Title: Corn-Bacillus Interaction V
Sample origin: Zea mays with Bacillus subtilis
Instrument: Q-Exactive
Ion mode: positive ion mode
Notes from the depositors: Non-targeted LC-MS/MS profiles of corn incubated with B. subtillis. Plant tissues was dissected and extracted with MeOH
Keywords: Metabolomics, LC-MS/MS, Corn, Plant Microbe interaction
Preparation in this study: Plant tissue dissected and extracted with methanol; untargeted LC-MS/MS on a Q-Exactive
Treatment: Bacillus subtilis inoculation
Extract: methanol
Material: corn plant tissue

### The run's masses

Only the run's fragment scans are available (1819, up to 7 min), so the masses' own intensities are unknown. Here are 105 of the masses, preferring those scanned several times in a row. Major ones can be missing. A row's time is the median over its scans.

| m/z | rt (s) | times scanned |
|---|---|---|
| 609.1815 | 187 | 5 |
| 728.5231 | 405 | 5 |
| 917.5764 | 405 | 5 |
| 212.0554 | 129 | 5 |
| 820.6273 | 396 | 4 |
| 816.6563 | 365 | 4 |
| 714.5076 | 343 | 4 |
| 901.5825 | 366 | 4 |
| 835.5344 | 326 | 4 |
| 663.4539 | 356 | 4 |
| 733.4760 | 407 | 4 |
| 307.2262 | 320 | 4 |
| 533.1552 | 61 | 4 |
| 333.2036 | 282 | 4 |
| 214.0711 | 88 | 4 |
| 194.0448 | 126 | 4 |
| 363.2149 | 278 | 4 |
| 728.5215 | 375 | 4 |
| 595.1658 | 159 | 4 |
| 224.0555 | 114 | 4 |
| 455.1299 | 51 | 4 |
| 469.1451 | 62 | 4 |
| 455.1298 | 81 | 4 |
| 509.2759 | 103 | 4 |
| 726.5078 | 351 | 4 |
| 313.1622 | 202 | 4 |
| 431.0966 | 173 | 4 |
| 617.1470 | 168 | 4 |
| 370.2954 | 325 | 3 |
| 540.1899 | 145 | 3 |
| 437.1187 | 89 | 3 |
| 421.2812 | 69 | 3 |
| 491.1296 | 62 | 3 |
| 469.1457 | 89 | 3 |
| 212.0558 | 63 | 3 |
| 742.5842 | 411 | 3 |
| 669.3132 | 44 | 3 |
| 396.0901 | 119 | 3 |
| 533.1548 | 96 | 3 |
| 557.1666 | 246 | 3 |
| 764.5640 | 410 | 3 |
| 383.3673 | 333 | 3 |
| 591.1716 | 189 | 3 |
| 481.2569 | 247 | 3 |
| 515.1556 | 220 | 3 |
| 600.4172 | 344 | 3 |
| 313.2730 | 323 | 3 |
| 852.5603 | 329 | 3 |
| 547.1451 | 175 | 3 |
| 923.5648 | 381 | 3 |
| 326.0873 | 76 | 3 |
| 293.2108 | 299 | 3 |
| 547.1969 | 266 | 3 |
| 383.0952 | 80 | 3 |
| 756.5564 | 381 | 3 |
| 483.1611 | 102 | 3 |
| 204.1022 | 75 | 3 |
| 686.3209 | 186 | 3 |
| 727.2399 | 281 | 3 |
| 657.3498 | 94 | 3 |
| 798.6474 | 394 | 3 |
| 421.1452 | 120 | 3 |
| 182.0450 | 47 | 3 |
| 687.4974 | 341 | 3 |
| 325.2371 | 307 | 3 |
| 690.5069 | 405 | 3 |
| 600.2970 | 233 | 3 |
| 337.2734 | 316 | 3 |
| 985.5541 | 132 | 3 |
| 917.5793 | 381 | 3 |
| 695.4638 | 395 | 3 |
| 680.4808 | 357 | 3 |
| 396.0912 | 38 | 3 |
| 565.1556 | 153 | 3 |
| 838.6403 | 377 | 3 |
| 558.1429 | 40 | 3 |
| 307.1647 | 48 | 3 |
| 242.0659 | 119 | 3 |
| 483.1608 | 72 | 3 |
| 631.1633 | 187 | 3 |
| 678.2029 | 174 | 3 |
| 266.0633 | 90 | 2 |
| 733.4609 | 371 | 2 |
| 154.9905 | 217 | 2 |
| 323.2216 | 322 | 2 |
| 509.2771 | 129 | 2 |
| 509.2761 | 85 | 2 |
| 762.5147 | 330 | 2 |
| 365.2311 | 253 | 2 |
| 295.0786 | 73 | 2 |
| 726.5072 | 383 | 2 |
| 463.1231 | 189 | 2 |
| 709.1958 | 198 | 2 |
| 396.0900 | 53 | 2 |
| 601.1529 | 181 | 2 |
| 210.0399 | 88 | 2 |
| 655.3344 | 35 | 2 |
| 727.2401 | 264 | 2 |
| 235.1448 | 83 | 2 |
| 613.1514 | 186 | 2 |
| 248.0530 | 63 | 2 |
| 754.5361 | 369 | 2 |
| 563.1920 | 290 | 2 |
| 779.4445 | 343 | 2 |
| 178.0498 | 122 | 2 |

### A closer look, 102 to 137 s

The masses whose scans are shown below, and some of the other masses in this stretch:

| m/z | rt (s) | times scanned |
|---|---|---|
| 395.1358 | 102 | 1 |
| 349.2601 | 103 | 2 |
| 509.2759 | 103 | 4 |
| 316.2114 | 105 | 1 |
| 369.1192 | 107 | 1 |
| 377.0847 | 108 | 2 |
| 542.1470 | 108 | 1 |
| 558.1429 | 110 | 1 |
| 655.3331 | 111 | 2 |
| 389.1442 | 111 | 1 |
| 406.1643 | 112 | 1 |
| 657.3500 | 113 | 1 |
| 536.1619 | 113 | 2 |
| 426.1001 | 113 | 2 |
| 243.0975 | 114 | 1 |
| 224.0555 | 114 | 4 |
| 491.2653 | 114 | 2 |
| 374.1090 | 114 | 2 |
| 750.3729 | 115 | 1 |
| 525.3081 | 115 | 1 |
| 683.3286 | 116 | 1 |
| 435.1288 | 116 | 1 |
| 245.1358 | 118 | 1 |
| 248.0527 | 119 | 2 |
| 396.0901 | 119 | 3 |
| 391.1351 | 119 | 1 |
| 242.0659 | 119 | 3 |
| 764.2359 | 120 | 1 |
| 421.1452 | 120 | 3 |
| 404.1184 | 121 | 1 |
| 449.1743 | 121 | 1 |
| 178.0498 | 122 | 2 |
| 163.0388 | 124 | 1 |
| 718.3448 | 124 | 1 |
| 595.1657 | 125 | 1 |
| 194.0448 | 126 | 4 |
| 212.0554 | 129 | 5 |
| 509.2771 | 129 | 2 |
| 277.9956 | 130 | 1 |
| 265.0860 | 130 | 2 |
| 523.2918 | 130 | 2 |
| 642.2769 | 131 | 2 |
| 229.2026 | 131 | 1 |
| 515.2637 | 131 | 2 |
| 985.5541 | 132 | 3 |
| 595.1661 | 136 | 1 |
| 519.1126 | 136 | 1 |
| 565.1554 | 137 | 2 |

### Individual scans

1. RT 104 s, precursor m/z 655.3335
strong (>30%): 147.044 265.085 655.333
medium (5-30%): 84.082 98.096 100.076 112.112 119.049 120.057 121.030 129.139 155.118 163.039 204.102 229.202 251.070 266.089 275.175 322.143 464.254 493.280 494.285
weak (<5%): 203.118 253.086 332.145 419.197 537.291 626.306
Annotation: Likely formula C34H46N4O9 ([M+H]+, ion C34H47N4O9+).
Fragment ions: 655.333 = C34H47N4O9+ precursor; 626.306 = C33H44N3O9+ (loss of CH3N); 537.291 = C26H41N4O8+; 464.254 = C27H34N3O4+; 419.197 = C25H27N2O4+; 322.143 = C20H20NO3+; 275.175 = C16H23N2O2+; 265.085 = C17H13O3+; 253.086 = C16H13O3+; 251.070 = C16H11O3+; 229.202 = C11H25N4O+; 204.102 = C12H14NO2+; 203.118 = C12H15N2O+; 163.039 = C9H7O3+; 155.118 = C8H15N2O+; 147.044 = C9H7O2+; 129.139 = C7H17N2+; 120.057 = C8H8O+•; 119.049 = C8H7O+; 112.112 = C7H14N+; 100.076 = C5H10NO+; 98.096 = C6H12N+; 84.082 = C5H10N+

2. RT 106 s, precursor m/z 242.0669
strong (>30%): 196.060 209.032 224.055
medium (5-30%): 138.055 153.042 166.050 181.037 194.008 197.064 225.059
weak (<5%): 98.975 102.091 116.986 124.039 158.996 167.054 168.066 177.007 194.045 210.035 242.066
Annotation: Best ion formula, uncertain: C10H12NO6+.
Candidates for C10H11NO6 [M+H]+, with the chance of each: 0.26 2,4-Dihydroxy-7,8-dimethoxy-2H-1,4-benzoxazin-3(4H)-one, COc1ccc2c(c1OC)OC(O)C(=O)N2O; 0.09 6-amino-4,7-dimethoxy-1,3-benzodioxole-5-carboxylic acid, COc1c(N)c(C(=O)O)c(OC)c2c1OCO2; 0.03 2,4-Dihydroxy-6,7-dimethoxy-2H-1,4-benzoxazin-3(4H)-one, COc1cc2c(cc1OC)N(O)C(=O)C(O)O2; 0.62 something else
Fragment ions: 242.066 = C10H12NO6+ precursor; 224.055 = C10H10NO5+ (loss of H2O); 209.032 = C9H7NO5+•; 196.060 = C9H10NO4+ (loss of CH2O2); 166.050 = C8H8NO3+ (loss of C2H4O3); 138.055 = C7H8NO2+

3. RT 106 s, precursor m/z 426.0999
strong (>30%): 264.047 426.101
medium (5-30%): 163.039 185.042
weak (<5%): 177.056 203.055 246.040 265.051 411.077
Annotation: Likely formula C16H21NO11 ([M+Na]+, ion C16H21NNaO11+).
Candidates for C16H21NO11 [M+Na]+, with the chance of each: 0.13 COc1ccc2c(c1OC)OC(OC1OC(CO)C(O)C(O)C1O)C(=O)N2O; 0.87 something else
Fragment ions: 426.101 = C16H21NNaO11+ precursor; 411.077 = C15H18NNaO11+•; 264.047 = C10H11NNaO6+; 203.055 = C8H11O6+; 185.042 = C6H10NaO5+; 163.039 = C9H7O3+

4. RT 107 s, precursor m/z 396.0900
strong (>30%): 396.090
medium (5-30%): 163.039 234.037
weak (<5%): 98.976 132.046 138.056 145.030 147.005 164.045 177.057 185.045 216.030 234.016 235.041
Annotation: [M+Na]+ of C15H19NO10; a weak lead is DIMBOA + O-Hex, COc1ccc2c(c1)OC(OC1OC(CO)C(O)C(O)C1O)C(=O)N2O or something close to it.
Fragment ions: 396.090 = C15H19NNaO10+ precursor; 234.037 = C9H9NNaO5+; 216.030 = C11H6NO4+; 185.045 = C8H9O5+; 177.057 = C13H7N+•; 163.039 = C9H7O3+; 147.005 = C6H4NaO3+; 138.056 = C7H8NO2+

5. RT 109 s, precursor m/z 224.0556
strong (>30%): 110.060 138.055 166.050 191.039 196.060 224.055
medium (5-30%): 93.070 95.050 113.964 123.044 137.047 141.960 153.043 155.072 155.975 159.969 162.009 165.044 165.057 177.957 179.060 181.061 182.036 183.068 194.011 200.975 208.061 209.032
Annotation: Ion formula C10H10NO5+; adduct and structure open. A better scan would help confirm this.

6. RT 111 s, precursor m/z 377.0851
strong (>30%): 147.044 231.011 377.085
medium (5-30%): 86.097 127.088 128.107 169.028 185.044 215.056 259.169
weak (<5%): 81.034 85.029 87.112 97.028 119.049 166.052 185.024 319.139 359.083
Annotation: Fragments with one fitting formula: 86.097 C5H12N+, 81.034 C5H5O+. Candidate ion formulas, none certain: C12H18N4O8P+ 0.27.

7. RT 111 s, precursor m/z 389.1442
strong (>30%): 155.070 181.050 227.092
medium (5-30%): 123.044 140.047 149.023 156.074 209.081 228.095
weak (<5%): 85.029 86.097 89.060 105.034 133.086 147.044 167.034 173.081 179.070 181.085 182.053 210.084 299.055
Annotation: [M+H]+ of C17H24O10; a weak lead is COc1cc(C(=O)CCOC2OC(CO)C(O)C(O)C2O)cc(OC)c1O or something close to it.
Fragment ions: 227.092 = C11H15O5+; 209.081 = C11H13O4+; 181.050 = C9H9O4+; 155.070 = C8H11O3+; 149.023 = C8H5O3+; 140.047 = C7H8O3+•; 123.044 = C7H7O2+

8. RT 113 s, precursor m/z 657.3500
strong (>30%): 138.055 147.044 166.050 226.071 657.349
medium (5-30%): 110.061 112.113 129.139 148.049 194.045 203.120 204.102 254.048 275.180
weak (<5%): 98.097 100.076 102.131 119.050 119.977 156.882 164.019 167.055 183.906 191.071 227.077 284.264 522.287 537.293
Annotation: Best ion formula, uncertain: C34H49N4O9+. A better scan would help confirm this.
Fragment ions: 657.349 = C34H49N4O9+ precursor; 275.180 = C21H23+; 226.071 = C10H12NO5+; 204.102 = C12H14NO2+; 194.045 = C9H8NO4+; 166.050 = C8H8NO3+; 147.044 = C9H7O2+; 138.055 = C7H8NO2+; 129.139 = C7H17N2+; 112.113 = C7H14N+; 110.061 = C6H8NO+

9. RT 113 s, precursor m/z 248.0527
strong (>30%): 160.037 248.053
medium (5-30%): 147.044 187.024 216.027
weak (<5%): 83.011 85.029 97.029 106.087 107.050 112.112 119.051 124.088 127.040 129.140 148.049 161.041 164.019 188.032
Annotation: Likely formula C10H11NO5 ([M+Na]+, ion C10H11NNaO5+). Another ion of the same compound would help confirm this.
Fragment ions: 248.053 = C10H11NNaO5+ precursor; 216.027 = C9H7NNaO4+ (loss of CH4O); 188.032 = C8H7NNaO3+ (loss of C2H4O2); 187.024 = C8H6NNaO3+•; 160.037 = C7H7NNaO2+ (loss of C3H4O3); 147.044 = C9H7O2+; 85.029 = C4H5O2+; 83.011 = C2H4NaO2+

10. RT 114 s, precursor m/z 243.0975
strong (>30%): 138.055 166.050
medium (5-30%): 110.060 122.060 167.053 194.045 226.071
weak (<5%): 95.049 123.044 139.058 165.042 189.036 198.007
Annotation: Elutes with scan 9, and together they fit one molecule, C10H11NO5, as [M+Na]+ there and [M+NH4]+ here. The ion is then C10H15N2O5+.
Candidates for C10H11NO5 [M+NH4]+, with the chance of each: 0.19 HDMBOA, COc1ccc2c(c1)OC(O)C(=O)N2OC; 0.03 COC(=O)C(=O)Nc1cc(OC)ccc1O (in silico); 0.78 something else
Fragment ions: 226.071 = C10H12NO5+ (loss of NH3); 194.045 = C9H8NO4+; 166.050 = C8H8NO3+ (loss of C2H7NO2); 138.055 = C7H8NO2+; 122.060 = C7H8NO+; 110.060 = C6H8NO+

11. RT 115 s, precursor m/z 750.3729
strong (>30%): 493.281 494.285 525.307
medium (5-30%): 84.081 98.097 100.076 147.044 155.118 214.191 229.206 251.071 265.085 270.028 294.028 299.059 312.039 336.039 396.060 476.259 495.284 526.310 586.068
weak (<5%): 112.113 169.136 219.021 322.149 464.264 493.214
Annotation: Fragments with one fitting formula: 98.097 C6H12N+, 84.081 C5H10N+.

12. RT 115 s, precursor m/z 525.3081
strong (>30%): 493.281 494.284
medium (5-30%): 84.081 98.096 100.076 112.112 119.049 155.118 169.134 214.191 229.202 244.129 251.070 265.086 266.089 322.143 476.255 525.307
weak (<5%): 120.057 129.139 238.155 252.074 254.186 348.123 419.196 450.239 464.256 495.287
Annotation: Likely formula C29H40N4O5 ([M+H]+, ion C29H41N4O5+).
Fragment ions: 525.307 = C29H41N4O5+ precursor; 493.281 = C28H37N4O4+ (loss of CH4O); 476.255 = C28H34N3O4+; 464.256 = C27H34N3O4+ (loss of C2H7NO); 322.143 = C20H20NO3+; 265.086 = C17H13O3+; 251.070 = C16H11O3+; 244.129 = C10H18N3O4+; 229.202 = C11H25N4O+; 214.191 = C11H24N3O+; 169.134 = C9H17N2O+; 155.118 = C8H15N2O+; 129.139 = C7H17N2+; 119.049 = C8H7O+; 112.112 = C7H14N+; 100.076 = C5H10NO+; 98.096 = C6H12N+; 84.081 = C5H10N+

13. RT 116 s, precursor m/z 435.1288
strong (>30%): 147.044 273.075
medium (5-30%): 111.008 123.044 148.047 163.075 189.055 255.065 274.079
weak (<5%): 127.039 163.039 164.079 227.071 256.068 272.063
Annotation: Likely formula C21H22O10 ([M+H]+, ion C21H23O10+).
Fragment ions: 273.075 = C15H13O5+; 255.065 = C15H11O4+; 189.055 = C11H9O3+; 163.075 = C10H11O2+; 147.044 = C9H7O2+; 127.039 = C6H7O3+; 123.044 = C7H7O2+; 111.008 = C5H3O3+

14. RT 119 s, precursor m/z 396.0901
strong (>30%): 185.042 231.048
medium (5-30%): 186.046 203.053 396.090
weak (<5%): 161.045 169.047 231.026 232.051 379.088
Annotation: [M+Na]+ of C15H19NO10; probably DIMBOA + O-Hex, COc1ccc2c(c1)OC(OC1OC(CO)C(O)C(O)C1O)C(=O)N2O or a near isomer.
Fragment ions: 396.090 = C15H19NNaO10+ precursor; 231.048 = C7H12NaO7+; 203.053 = C6H12NaO6+; 185.042 = C6H10NaO5+

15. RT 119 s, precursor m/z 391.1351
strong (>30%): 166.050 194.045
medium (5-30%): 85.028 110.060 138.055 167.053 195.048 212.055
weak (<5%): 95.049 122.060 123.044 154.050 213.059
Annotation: Comes out with scan 14, and together they fit one molecule, C15H19NO10, as [M+Na]+ there and [M+NH4]+ here. [M+NH4]+ of C15H19NO10: DIMBOA + O-Hex, COc1ccc2c(c1)OC(OC1OC(CO)C(O)C(O)C1O)C(=O)N2O, or an isomer much like it. Class: Organooxygen compounds.
Fragment ions: 212.055 = C9H10NO5+; 194.045 = C9H8NO4+; 166.050 = C8H8NO3+; 154.050 = C7H8NO3+; 138.055 = C7H8NO2+; 123.044 = C7H7O2+; 110.060 = C6H8NO+; 85.028 = C4H5O2+

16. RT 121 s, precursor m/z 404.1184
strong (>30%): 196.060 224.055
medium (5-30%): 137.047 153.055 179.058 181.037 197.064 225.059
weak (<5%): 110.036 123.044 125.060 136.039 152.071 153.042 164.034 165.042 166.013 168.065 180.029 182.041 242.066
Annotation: [M+H]+ of C16H21NO11; a weak lead is COc1ccc2c(c1OC)OC(OC1OC(CO)C(O)C(O)C1O)C(=O)N2O or something close to it.
Fragment ions: 242.066 = C10H12NO6+; 224.055 = C10H10NO5+; 196.060 = C9H10NO4+; 181.037 = C8H7NO4+•; 153.055 = C8H9O3+; 137.047 = C7H7NO2+•

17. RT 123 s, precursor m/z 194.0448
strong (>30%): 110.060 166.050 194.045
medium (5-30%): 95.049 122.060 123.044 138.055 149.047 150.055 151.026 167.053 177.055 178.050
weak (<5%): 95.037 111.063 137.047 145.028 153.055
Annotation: Ion formula C9H8NO4+; adduct and structure open.
Fragment ions: 194.045 = C9H8NO4+ precursor; 166.050 = C8H8NO3+ (loss of CO); 150.055 = C8H8NO2+ (loss of CO2); 138.055 = C7H8NO2+ (loss of C2O2); 123.044 = C7H7O2+ (loss of C2HNO2); 122.060 = C7H8NO+ (loss of C2O3); 110.060 = C6H8NO+ (loss of C3O3); 95.049 = C6H7O+ (loss of C3HNO3)

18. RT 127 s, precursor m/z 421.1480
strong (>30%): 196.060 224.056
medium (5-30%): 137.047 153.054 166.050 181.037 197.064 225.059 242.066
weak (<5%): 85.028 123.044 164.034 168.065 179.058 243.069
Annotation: Elutes with scan 16, and together they fit one molecule, C16H21NO11, as [M+H]+ there and [M+NH4]+ here. [M+NH4]+ of C16H21NO11; probably COc1ccc2c(c1OC)OC(OC1OC(CO)C(O)C(O)C1O)C(=O)N2O or a near isomer. Class: Organooxygen compounds.
Fragment ions: 242.066 = C10H12NO6+; 224.056 = C10H10NO5+; 196.060 = C9H10NO4+; 181.037 = C8H7NO4+•; 166.050 = C8H8NO3+; 153.054 = C8H9O3+

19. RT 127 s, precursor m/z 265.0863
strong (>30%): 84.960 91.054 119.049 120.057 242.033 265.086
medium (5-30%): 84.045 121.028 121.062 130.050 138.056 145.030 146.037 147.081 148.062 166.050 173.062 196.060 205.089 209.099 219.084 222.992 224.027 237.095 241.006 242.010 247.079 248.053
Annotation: Ion formula C17H13O3+; adduct and structure open. A better scan would help confirm this.
Fragment ions: 265.086 = C17H13O3+ precursor; 146.037 = C9H6O2+•; 121.028 = C7H5O2+; 120.057 = C8H8O+•; 119.049 = C8H7O+; 91.054 = C7H7+

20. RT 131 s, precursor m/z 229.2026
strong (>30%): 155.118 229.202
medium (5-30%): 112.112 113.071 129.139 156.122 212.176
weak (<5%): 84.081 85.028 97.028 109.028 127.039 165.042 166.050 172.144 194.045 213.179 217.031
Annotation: Ion formula C11H25N4O+; adduct and structure open.
Fragment ions: 229.202 = C11H25N4O+ precursor; 212.176 = C11H22N3O+ (loss of NH3); 155.118 = C8H15N2O+ (loss of C3H10N2); 129.139 = C7H17N2+; 113.071 = C5H9N2O+; 112.112 = C7H14N+

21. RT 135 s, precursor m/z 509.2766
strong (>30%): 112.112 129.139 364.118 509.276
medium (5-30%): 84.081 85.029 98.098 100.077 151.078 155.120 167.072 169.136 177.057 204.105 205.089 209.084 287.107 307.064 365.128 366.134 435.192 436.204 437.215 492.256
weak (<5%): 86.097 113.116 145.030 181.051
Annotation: Likely formula C28H36N4O5 ([M+H]+, ion C28H37N4O5+).
Fragment ions: 509.276 = C28H37N4O5+ precursor; 435.192 = C25H27N2O5+ (loss of C3H10N2); 366.134 = C21H20NO5+; 365.128 = C21H19NO5+•; 364.118 = C21H18NO5+; 287.107 = C20H15O2+; 209.084 = C14H11NO+•; 177.057 = C13H7N+•; 129.139 = C7H17N2+; 112.112 = C7H14N+; 86.097 = C5H12N+; 85.029 = C4H5O2+; 84.081 = C5H10N+

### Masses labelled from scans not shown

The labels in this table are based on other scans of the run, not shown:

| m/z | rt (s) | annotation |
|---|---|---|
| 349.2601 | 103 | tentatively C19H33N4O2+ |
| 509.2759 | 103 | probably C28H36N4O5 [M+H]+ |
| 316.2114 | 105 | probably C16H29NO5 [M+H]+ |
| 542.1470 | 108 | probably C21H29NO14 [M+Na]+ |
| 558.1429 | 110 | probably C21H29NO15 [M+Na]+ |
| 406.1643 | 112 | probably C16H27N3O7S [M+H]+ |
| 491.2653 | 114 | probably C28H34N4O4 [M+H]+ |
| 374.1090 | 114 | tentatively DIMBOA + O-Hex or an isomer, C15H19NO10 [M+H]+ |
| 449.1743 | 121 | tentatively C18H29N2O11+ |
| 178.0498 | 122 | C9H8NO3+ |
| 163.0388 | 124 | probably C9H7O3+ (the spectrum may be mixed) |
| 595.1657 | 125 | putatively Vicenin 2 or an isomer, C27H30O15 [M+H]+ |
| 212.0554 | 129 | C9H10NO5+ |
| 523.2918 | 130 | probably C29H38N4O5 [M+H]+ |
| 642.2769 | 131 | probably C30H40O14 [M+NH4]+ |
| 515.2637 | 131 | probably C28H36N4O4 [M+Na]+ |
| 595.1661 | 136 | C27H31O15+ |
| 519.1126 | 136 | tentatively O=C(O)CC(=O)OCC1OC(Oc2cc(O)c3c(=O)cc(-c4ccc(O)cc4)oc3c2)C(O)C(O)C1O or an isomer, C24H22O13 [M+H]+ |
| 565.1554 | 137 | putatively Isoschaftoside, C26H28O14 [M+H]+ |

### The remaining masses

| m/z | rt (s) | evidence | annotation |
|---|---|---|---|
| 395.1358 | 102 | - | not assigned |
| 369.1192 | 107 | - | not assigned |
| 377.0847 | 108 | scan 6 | not assigned |
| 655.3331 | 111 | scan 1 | probably C34H46N4O9 [M+H]+ |
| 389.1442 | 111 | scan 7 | tentatively COc1cc(C(=O)CCOC2OC(CO)C(O)C(O)C2O)cc(OC)c1O or an isomer, C17H24O10 [M+H]+ |
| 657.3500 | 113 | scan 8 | tentatively C34H49N4O9+ |
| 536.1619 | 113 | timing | probably [M+H]+ of the molecule that gives 558.1429 (C21H29NO15) |
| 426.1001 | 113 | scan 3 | probably C16H21NO11 [M+Na]+ |
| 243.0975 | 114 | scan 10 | probably C10H11NO5 [M+NH4]+ |
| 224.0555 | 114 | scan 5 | probably C10H10NO5+ |
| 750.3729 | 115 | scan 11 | not assigned |
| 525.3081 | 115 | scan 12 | probably C29H40N4O5 [M+H]+ |
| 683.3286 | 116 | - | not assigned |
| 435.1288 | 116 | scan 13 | probably C21H22O10 [M+H]+ |
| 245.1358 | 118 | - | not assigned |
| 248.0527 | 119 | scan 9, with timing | probably [M+Na]+ of the molecule that gives 243.0975 (C10H11NO5) |
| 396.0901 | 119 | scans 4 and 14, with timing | probably [M+Na]+ of the molecule that gives 391.1351 (DIMBOA + O-Hex or an isomer) |
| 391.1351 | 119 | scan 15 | DIMBOA + O-Hex or an isomer, C15H19NO10 [M+NH4]+ |
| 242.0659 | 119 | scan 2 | tentatively C10H12NO6+ |
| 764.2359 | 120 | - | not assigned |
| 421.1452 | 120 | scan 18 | likely COc1ccc2c(c1OC)OC(OC1OC(CO)C(O)C(O)C1O)C(=O)N2O or an isomer, C16H21NO11 [M+NH4]+ |
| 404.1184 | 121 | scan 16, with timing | probably [M+H]+ of the molecule that gives 421.1452 (C16H21NO11) |
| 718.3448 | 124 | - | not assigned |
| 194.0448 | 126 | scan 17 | C9H8NO4+ |
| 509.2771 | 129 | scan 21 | probably C28H36N4O5 [M+H]+ |
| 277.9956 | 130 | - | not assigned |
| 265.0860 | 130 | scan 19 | probably C17H13O3+ |
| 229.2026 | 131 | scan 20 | C11H25N4O+ |
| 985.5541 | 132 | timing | probably [2M+H]+ of the molecule that gives 515.2637 (C28H36N4O4) |

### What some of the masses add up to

- At 110 s, 2 masses probably come from one molecule, C21H29NO15: 558.1429 [M+Na]+ and 536.1619 [M+H]+.
- At 114 s, 2 masses probably come from one molecule, C10H11NO5: 243.0975 [M+NH4]+ and 248.0527 [M+Na]+.
- At 119 s, 2 masses probably come from one molecule, DIMBOA + O-Hex or an isomer (C15H19NO10): 391.1351 [M+NH4]+ and 396.0901 [M+Na]+.
- At 120 s, 2 masses probably come from one molecule, likely COc1ccc2c(c1OC)OC(OC1OC(CO)C(O)C(O)C1O)C(=O)N2O or an isomer (C16H21NO11): 421.1452 [M+NH4]+ and 404.1184 [M+H]+.
- At 131 s, 2 masses probably come from one molecule, C28H36N4O4: 515.2637 [M+Na]+ and 985.5541 [2M+H]+.